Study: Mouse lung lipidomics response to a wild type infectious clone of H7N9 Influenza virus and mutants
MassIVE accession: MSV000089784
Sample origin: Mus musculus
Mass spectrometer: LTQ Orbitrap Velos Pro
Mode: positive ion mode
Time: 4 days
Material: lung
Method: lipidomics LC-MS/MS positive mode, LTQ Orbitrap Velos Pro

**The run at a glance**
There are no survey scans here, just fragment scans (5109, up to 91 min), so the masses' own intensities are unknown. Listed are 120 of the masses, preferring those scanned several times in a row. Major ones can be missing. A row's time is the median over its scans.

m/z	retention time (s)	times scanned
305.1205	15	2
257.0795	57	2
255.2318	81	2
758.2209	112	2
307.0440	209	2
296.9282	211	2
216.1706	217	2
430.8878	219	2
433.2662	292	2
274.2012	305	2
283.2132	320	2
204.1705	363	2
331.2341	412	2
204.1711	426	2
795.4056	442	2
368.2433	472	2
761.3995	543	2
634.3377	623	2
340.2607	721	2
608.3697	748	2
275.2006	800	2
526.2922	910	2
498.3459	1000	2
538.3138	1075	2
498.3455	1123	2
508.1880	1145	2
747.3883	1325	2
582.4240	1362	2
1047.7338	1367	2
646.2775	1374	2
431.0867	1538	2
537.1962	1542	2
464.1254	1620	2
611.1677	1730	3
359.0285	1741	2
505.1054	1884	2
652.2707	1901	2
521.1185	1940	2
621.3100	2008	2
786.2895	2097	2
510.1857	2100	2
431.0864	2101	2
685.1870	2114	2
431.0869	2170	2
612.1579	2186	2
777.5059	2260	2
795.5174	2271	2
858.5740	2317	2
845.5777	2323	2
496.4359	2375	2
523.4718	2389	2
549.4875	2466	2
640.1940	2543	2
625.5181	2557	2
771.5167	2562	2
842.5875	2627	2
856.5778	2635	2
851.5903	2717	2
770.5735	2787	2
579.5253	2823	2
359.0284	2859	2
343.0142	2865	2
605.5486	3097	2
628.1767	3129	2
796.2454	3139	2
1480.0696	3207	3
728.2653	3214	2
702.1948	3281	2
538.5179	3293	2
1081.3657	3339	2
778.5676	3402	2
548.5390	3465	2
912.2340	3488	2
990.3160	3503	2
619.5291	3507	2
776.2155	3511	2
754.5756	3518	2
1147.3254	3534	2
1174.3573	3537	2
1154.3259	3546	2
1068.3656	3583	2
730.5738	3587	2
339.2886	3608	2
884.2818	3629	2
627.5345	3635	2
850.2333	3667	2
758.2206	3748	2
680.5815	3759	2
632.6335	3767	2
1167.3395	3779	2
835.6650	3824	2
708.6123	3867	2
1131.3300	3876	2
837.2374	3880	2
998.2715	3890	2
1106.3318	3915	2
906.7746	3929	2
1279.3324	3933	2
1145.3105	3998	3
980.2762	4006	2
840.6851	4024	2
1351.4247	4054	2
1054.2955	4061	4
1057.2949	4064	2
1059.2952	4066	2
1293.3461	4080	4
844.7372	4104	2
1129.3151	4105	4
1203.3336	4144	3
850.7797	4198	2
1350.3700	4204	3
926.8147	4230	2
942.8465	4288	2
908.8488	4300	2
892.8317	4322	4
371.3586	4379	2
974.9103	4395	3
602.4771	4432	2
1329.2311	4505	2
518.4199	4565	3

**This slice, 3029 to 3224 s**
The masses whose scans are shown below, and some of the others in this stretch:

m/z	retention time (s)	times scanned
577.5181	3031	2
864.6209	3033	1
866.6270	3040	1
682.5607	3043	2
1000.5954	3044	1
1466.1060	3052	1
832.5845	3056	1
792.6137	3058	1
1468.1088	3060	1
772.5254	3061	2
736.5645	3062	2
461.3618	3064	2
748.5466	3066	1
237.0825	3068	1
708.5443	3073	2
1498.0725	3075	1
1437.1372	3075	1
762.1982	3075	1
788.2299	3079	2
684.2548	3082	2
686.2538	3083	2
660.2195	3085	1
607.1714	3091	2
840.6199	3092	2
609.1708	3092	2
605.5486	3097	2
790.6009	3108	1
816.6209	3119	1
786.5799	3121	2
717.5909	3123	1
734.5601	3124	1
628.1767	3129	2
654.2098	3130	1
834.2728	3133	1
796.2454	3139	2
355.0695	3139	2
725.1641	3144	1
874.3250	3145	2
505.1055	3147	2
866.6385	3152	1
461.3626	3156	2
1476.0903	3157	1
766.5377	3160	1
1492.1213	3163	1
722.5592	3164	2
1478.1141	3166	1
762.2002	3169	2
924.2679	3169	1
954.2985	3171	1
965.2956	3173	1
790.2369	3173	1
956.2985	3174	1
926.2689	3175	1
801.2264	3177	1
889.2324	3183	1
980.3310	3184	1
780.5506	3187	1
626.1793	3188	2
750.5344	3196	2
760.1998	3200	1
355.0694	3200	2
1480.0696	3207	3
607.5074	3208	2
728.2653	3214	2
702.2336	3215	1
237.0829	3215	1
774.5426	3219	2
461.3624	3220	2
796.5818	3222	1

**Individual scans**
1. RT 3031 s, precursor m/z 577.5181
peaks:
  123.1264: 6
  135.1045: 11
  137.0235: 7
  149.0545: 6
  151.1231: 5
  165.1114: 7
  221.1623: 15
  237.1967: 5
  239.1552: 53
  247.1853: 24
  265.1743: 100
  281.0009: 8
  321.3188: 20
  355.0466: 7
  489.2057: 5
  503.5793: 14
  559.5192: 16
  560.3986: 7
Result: The ion is C37H69O4+. A better scan would help confirm this.

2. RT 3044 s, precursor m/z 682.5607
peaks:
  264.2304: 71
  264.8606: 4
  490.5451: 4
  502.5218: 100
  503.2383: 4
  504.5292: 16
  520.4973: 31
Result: The ion is C40H76NO7+. A better scan would help confirm this.

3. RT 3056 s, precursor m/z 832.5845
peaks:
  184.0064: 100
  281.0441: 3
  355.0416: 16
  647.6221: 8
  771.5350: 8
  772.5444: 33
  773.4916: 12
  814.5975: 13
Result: Best ion formula, uncertain: C48H83NO8P+. (p = 0.60).
Peak assignments:
- 771.5350 C46H76O7P+

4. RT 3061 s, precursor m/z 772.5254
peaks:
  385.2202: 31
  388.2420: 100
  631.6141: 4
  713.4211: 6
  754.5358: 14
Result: The ion is C45H75NO7P+. A better scan would help confirm this.

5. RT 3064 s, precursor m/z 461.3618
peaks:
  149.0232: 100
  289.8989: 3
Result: Best ion formula, uncertain: C29H49O4+. (p = 0.72). Likely class: Benzene and substituted derivatives.
Structure candidates for C29H48O4 [M+H]+, most likely first:
- 1-O-decyl 2-O-undecyl benzene-1,2-dicarboxylate, CCCCCCCCCCCOC(=O)c1ccccc1C(=O)OCCCCCCCCCC: 0.16
- 1-O-decyl 2-O-(9-methyldecyl) benzene-1,2-dicarboxylate, CCCCCCCCCCOC(=O)c1ccccc1C(=O)OCCCCCCCCC(C)C: 0.06
- 1-O-hexadecyl 2-O-(3-methylbutyl) benzene-1,2-dicarboxylate, CCCCCCCCCCCCCCCCOC(=O)c1ccccc1C(=O)OCCC(C)C: 0.05
- 2-O-(8-methylnonyl) 1-O-undecyl benzene-1,2-dicarboxylate, CCCCCCCCCCCOC(=O)c1ccccc1C(=O)OCCCCCCCC(C)C: 0.04
- 2-O-hexan-3-yl 1-O-pentadecyl benzene-1,2-dicarboxylate, CCCCCCCCCCCCCCCOC(=O)c1ccccc1C(=O)OC(CC)CCC: 0.04
- other: 0.65
Peak assignments:
- 149.0232 C8H5O3+

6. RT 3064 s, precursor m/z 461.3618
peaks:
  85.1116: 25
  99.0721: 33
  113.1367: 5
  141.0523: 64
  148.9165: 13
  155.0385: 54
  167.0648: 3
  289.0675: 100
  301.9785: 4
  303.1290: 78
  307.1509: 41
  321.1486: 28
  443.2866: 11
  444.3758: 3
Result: Best ion formula, uncertain: C29H49O4+. A better scan would help confirm this. Some main peaks are unassigned, so the spectrum may be mixed.

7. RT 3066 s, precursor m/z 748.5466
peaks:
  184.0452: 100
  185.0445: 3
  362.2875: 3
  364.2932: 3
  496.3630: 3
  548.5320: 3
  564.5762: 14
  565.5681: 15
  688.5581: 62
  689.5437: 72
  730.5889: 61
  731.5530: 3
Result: Best ion formula, uncertain: C40H79NO9P+. A better scan would help confirm this.

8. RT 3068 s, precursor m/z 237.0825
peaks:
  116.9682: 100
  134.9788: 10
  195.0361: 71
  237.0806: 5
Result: Likely inorganic or metal-containing ion. (p = 0.93)

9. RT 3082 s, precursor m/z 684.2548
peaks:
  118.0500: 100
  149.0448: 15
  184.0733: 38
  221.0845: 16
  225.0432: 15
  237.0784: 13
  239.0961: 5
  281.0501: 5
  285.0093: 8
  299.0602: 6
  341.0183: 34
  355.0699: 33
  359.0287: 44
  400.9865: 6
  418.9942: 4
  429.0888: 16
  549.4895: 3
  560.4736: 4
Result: Likely siloxane background ion. (p = 0.95)

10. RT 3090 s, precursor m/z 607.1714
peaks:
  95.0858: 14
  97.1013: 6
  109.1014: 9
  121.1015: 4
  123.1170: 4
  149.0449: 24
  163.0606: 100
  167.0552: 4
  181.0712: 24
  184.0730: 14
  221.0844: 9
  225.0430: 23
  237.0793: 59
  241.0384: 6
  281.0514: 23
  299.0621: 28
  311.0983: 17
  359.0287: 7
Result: Low-mass fragments fit 109.1014 C8H13+, 97.1013 C7H13+, 95.0858 C7H11+. No confident formula. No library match.

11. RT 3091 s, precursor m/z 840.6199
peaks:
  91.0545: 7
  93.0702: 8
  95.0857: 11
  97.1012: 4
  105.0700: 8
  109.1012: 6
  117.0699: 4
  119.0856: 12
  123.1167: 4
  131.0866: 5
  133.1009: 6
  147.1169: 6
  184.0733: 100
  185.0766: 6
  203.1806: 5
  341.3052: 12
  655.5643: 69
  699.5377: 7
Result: Low-mass fragments fit 147.1169 C11H15+, 133.1009 C10H13+, 119.0856 C9H11+, 109.1012 C8H13+, 105.0700 C8H9+, 95.0857 C7H11+, 93.0702 C7H9+, 91.0545 C7H7+. No confident formula. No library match.

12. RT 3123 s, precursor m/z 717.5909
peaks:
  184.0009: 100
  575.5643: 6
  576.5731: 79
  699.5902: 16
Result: Ion C40H82N2O6P+, likely [M+H]+ of C40H81N2O6P; structure open. (p = 0.81).
Peak assignments:
- 576.5731 C38H74NO2+
- 184.0009 C3H7NO6P+

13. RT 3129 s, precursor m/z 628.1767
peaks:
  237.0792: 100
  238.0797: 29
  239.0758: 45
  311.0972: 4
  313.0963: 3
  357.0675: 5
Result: Candidate ion formulas, none certain: C29H30N3O13+, score 0.24. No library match.

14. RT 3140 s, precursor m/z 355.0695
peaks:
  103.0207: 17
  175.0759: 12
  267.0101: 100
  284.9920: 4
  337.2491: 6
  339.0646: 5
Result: Likely siloxane background ion. A better scan would help confirm this. (p = 0.93)

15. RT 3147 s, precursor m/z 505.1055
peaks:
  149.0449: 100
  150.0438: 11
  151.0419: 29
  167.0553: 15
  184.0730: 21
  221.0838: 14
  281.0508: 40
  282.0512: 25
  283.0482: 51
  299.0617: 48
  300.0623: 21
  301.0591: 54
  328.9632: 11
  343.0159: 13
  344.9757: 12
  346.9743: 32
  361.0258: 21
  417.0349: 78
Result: Low-mass fragments fit 149.0449 C5H9O5+. No confident formula. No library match.

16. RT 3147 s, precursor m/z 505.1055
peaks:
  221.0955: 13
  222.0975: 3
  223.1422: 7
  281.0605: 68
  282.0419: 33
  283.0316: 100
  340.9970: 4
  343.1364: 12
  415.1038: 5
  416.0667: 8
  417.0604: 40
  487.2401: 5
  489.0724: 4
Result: Likely siloxane background ion. A better scan would help confirm this. (p = 0.93)

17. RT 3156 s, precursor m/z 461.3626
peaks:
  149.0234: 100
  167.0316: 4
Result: Best ion formula, uncertain: C29H49O4+. (p = 0.66).
Structure candidates for C29H48O4 [M+H]+, most likely first:
- 1-O-decyl 2-O-undecyl benzene-1,2-dicarboxylate, CCCCCCCCCCCOC(=O)c1ccccc1C(=O)OCCCCCCCCCC: 0.20
- 1-O-decyl 2-O-(9-methyldecyl) benzene-1,2-dicarboxylate, CCCCCCCCCCOC(=O)c1ccccc1C(=O)OCCCCCCCCC(C)C: 0.06
- 2-O-heptan-2-yl 1-O-tetradecyl benzene-1,2-dicarboxylate, CCCCCCCCCCCCCCOC(=O)c1ccccc1C(=O)OC(C)CCCCC: 0.04
- 1-O-hexadecyl 2-O-(3-methylbutyl) benzene-1,2-dicarboxylate, CCCCCCCCCCCCCCCCOC(=O)c1ccccc1C(=O)OCCC(C)C: 0.03
- other: 0.67
Peak assignments:
- 149.0234 C8H5O3+

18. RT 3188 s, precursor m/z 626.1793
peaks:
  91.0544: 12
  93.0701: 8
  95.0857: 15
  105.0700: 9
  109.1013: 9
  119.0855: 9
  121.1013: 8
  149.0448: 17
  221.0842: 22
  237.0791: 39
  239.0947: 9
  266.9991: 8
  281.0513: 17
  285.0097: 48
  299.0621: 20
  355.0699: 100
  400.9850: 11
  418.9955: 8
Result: Low-mass fragments fit 149.0448 C5H9O5+, 121.1013 C9H13+, 119.0855 C9H11+, 109.1013 C8H13+, 105.0700 C8H9+, 95.0857 C7H11+, 93.0701 C7H9+, 91.0544 C7H7+. No confident formula. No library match.

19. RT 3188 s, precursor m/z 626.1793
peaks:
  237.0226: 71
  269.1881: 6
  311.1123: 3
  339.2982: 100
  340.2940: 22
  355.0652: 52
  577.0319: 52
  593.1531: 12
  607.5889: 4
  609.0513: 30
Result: Likely siloxane background ion. A better scan would help confirm this. (p = 0.93)

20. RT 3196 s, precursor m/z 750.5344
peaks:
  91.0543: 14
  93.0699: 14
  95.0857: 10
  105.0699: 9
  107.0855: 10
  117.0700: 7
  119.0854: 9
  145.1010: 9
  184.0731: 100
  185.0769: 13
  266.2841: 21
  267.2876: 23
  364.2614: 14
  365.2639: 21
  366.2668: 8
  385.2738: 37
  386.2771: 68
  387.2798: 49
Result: Low-mass fragments fit 145.1010 C11H13+, 119.0854 C9H11+, 117.0700 C9H9+, 107.0855 C8H11+, 105.0699 C8H9+, 95.0857 C7H11+, 93.0699 C7H9+, 91.0543 C7H7+. No confident formula. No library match.

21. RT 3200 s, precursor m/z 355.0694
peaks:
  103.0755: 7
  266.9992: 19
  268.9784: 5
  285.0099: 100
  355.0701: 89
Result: Likely siloxane background ion. (p = 0.95)

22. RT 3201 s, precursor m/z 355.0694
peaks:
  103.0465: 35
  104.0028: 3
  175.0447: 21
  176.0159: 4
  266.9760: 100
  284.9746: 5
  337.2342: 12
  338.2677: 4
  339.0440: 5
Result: Likely siloxane background ion. A better scan would help confirm this. (p = 0.93)

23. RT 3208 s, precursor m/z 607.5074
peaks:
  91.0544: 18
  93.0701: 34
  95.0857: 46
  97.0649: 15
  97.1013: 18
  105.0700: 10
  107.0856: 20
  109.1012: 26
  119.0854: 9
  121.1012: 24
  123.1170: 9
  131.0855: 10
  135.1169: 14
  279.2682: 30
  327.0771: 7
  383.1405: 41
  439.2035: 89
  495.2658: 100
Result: Low-mass fragments fit 135.1169 C10H15+, 131.0855 C10H11+, 123.1170 C9H15+, 121.1012 C9H13+, 119.0854 C9H11+, 109.1012 C8H13+, 107.0856 C8H11+, 105.0700 C8H9+, 97.1013 C7H13+, 97.0649 C6H9O+, 95.0857 C7H11+, 93.0701 C7H9+, 91.0544 C7H7+. Commonly read as 91.0544 (benzyl or tropylium), though other structures fit. No confident formula. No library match.

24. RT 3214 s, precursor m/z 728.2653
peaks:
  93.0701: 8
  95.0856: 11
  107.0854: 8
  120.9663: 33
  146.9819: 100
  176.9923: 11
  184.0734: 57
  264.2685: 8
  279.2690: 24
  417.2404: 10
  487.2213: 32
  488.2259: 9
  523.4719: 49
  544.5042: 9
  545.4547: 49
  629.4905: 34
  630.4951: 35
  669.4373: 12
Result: Low-mass fragments fit 107.0854 C8H11+, 95.0856 C7H11+, 93.0701 C7H9+. No confident formula. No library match.

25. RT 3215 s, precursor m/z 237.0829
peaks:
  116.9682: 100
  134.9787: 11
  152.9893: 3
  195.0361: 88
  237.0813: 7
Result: Likely inorganic or metal-containing ion. (p = 0.93)

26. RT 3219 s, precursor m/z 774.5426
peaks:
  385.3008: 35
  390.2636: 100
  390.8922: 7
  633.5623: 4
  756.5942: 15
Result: The ion is C45H77NO7P+. A better scan would help confirm this. (p = 0.96).
Peak assignments:
- 390.2636 C23H36NO4+

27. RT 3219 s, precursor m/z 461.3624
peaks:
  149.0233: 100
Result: Best ion formula, uncertain: C29H49O4+. (p = 0.66).
Structure candidates for C29H48O4 [M+H]+, most likely first:
- 1-O-decyl 2-O-undecyl benzene-1,2-dicarboxylate, CCCCCCCCCCCOC(=O)c1ccccc1C(=O)OCCCCCCCCCC: 0.16
- 1-O-decyl 2-O-(9-methyldecyl) benzene-1,2-dicarboxylate, CCCCCCCCCCOC(=O)c1ccccc1C(=O)OCCCCCCCCC(C)C: 0.06
- CCCCCCCCCCCCCCOC(=O)c1ccccc1C(=O)OC(C)CCC(C)C: 0.04
- 2-O-(8-methylnonyl) 1-O-undecyl benzene-1,2-dicarboxylate, CCCCCCCCCCCOC(=O)c1ccccc1C(=O)OCCCCCCCC(C)C: 0.04
- 1-O-butyl 2-O-heptadecyl benzene-1,2-dicarboxylate, CCCCCCCCCCCCCCCCCOC(=O)c1ccccc1C(=O)OCCCC: 0.03
- other: 0.67
Peak assignments:
- 149.0233 C8H5O3+

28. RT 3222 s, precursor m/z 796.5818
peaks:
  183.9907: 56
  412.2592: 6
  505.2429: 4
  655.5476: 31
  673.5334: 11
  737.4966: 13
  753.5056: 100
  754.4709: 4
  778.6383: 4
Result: Best ion formula, uncertain: C45H83NO8P+. A better scan would help confirm this.

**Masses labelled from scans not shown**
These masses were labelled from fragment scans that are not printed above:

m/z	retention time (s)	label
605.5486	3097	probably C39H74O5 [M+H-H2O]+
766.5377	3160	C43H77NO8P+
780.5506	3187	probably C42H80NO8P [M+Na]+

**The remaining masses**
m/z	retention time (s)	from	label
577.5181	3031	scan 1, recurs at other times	probably C37H69O4+ (perhaps background, or a peak's tail)
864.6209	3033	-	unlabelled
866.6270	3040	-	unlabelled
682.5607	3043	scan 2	probably C40H76NO7+
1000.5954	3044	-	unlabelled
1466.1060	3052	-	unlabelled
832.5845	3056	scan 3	tentatively C48H83NO8P+
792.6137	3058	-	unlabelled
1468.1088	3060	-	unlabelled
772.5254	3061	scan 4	probably C45H75NO7P+
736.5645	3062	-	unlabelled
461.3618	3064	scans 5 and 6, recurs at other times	tentatively C29H49O4+ (perhaps background, or a peak's tail)
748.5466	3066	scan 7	tentatively C40H79NO9P+
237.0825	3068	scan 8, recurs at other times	probably an inorganic or metal-containing ion (perhaps background, or a peak's tail)
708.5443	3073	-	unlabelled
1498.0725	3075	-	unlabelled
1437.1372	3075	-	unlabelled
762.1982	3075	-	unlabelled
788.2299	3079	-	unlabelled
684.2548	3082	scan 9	probably a siloxane background ion
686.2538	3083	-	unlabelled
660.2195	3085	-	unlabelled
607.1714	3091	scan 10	unlabelled
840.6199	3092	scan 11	unlabelled
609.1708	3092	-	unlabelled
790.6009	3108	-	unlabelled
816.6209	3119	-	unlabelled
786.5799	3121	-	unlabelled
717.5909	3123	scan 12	probably C40H81N2O6P [M+H]+
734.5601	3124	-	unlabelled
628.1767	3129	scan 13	unlabelled
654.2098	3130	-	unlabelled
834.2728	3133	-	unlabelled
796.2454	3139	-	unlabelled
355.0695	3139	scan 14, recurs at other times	probably a siloxane background ion (perhaps background, or a peak's tail)
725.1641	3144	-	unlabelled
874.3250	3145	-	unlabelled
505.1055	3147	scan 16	probably a siloxane background ion
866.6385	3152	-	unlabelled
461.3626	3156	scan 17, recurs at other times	tentatively C29H49O4+ (perhaps background, or a peak's tail)
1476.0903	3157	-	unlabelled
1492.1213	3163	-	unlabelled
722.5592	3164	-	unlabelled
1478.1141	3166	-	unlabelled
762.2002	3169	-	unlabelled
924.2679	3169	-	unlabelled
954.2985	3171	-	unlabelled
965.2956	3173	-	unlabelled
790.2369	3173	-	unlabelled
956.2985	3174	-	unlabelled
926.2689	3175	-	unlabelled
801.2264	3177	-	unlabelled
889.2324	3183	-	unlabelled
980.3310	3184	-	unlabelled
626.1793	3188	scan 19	probably a siloxane background ion
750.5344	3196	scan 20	unlabelled
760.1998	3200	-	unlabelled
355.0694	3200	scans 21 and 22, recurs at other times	probably a siloxane background ion (perhaps background, or a peak's tail)
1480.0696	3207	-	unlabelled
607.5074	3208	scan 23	unlabelled
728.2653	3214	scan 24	unlabelled
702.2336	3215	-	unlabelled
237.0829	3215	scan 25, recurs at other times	probably an inorganic or metal-containing ion (perhaps background, or a peak's tail)
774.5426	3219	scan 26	probably C45H77NO7P+
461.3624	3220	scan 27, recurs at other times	tentatively C29H49O4+ (perhaps background, or a peak's tail)
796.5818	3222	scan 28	tentatively C45H83NO8P+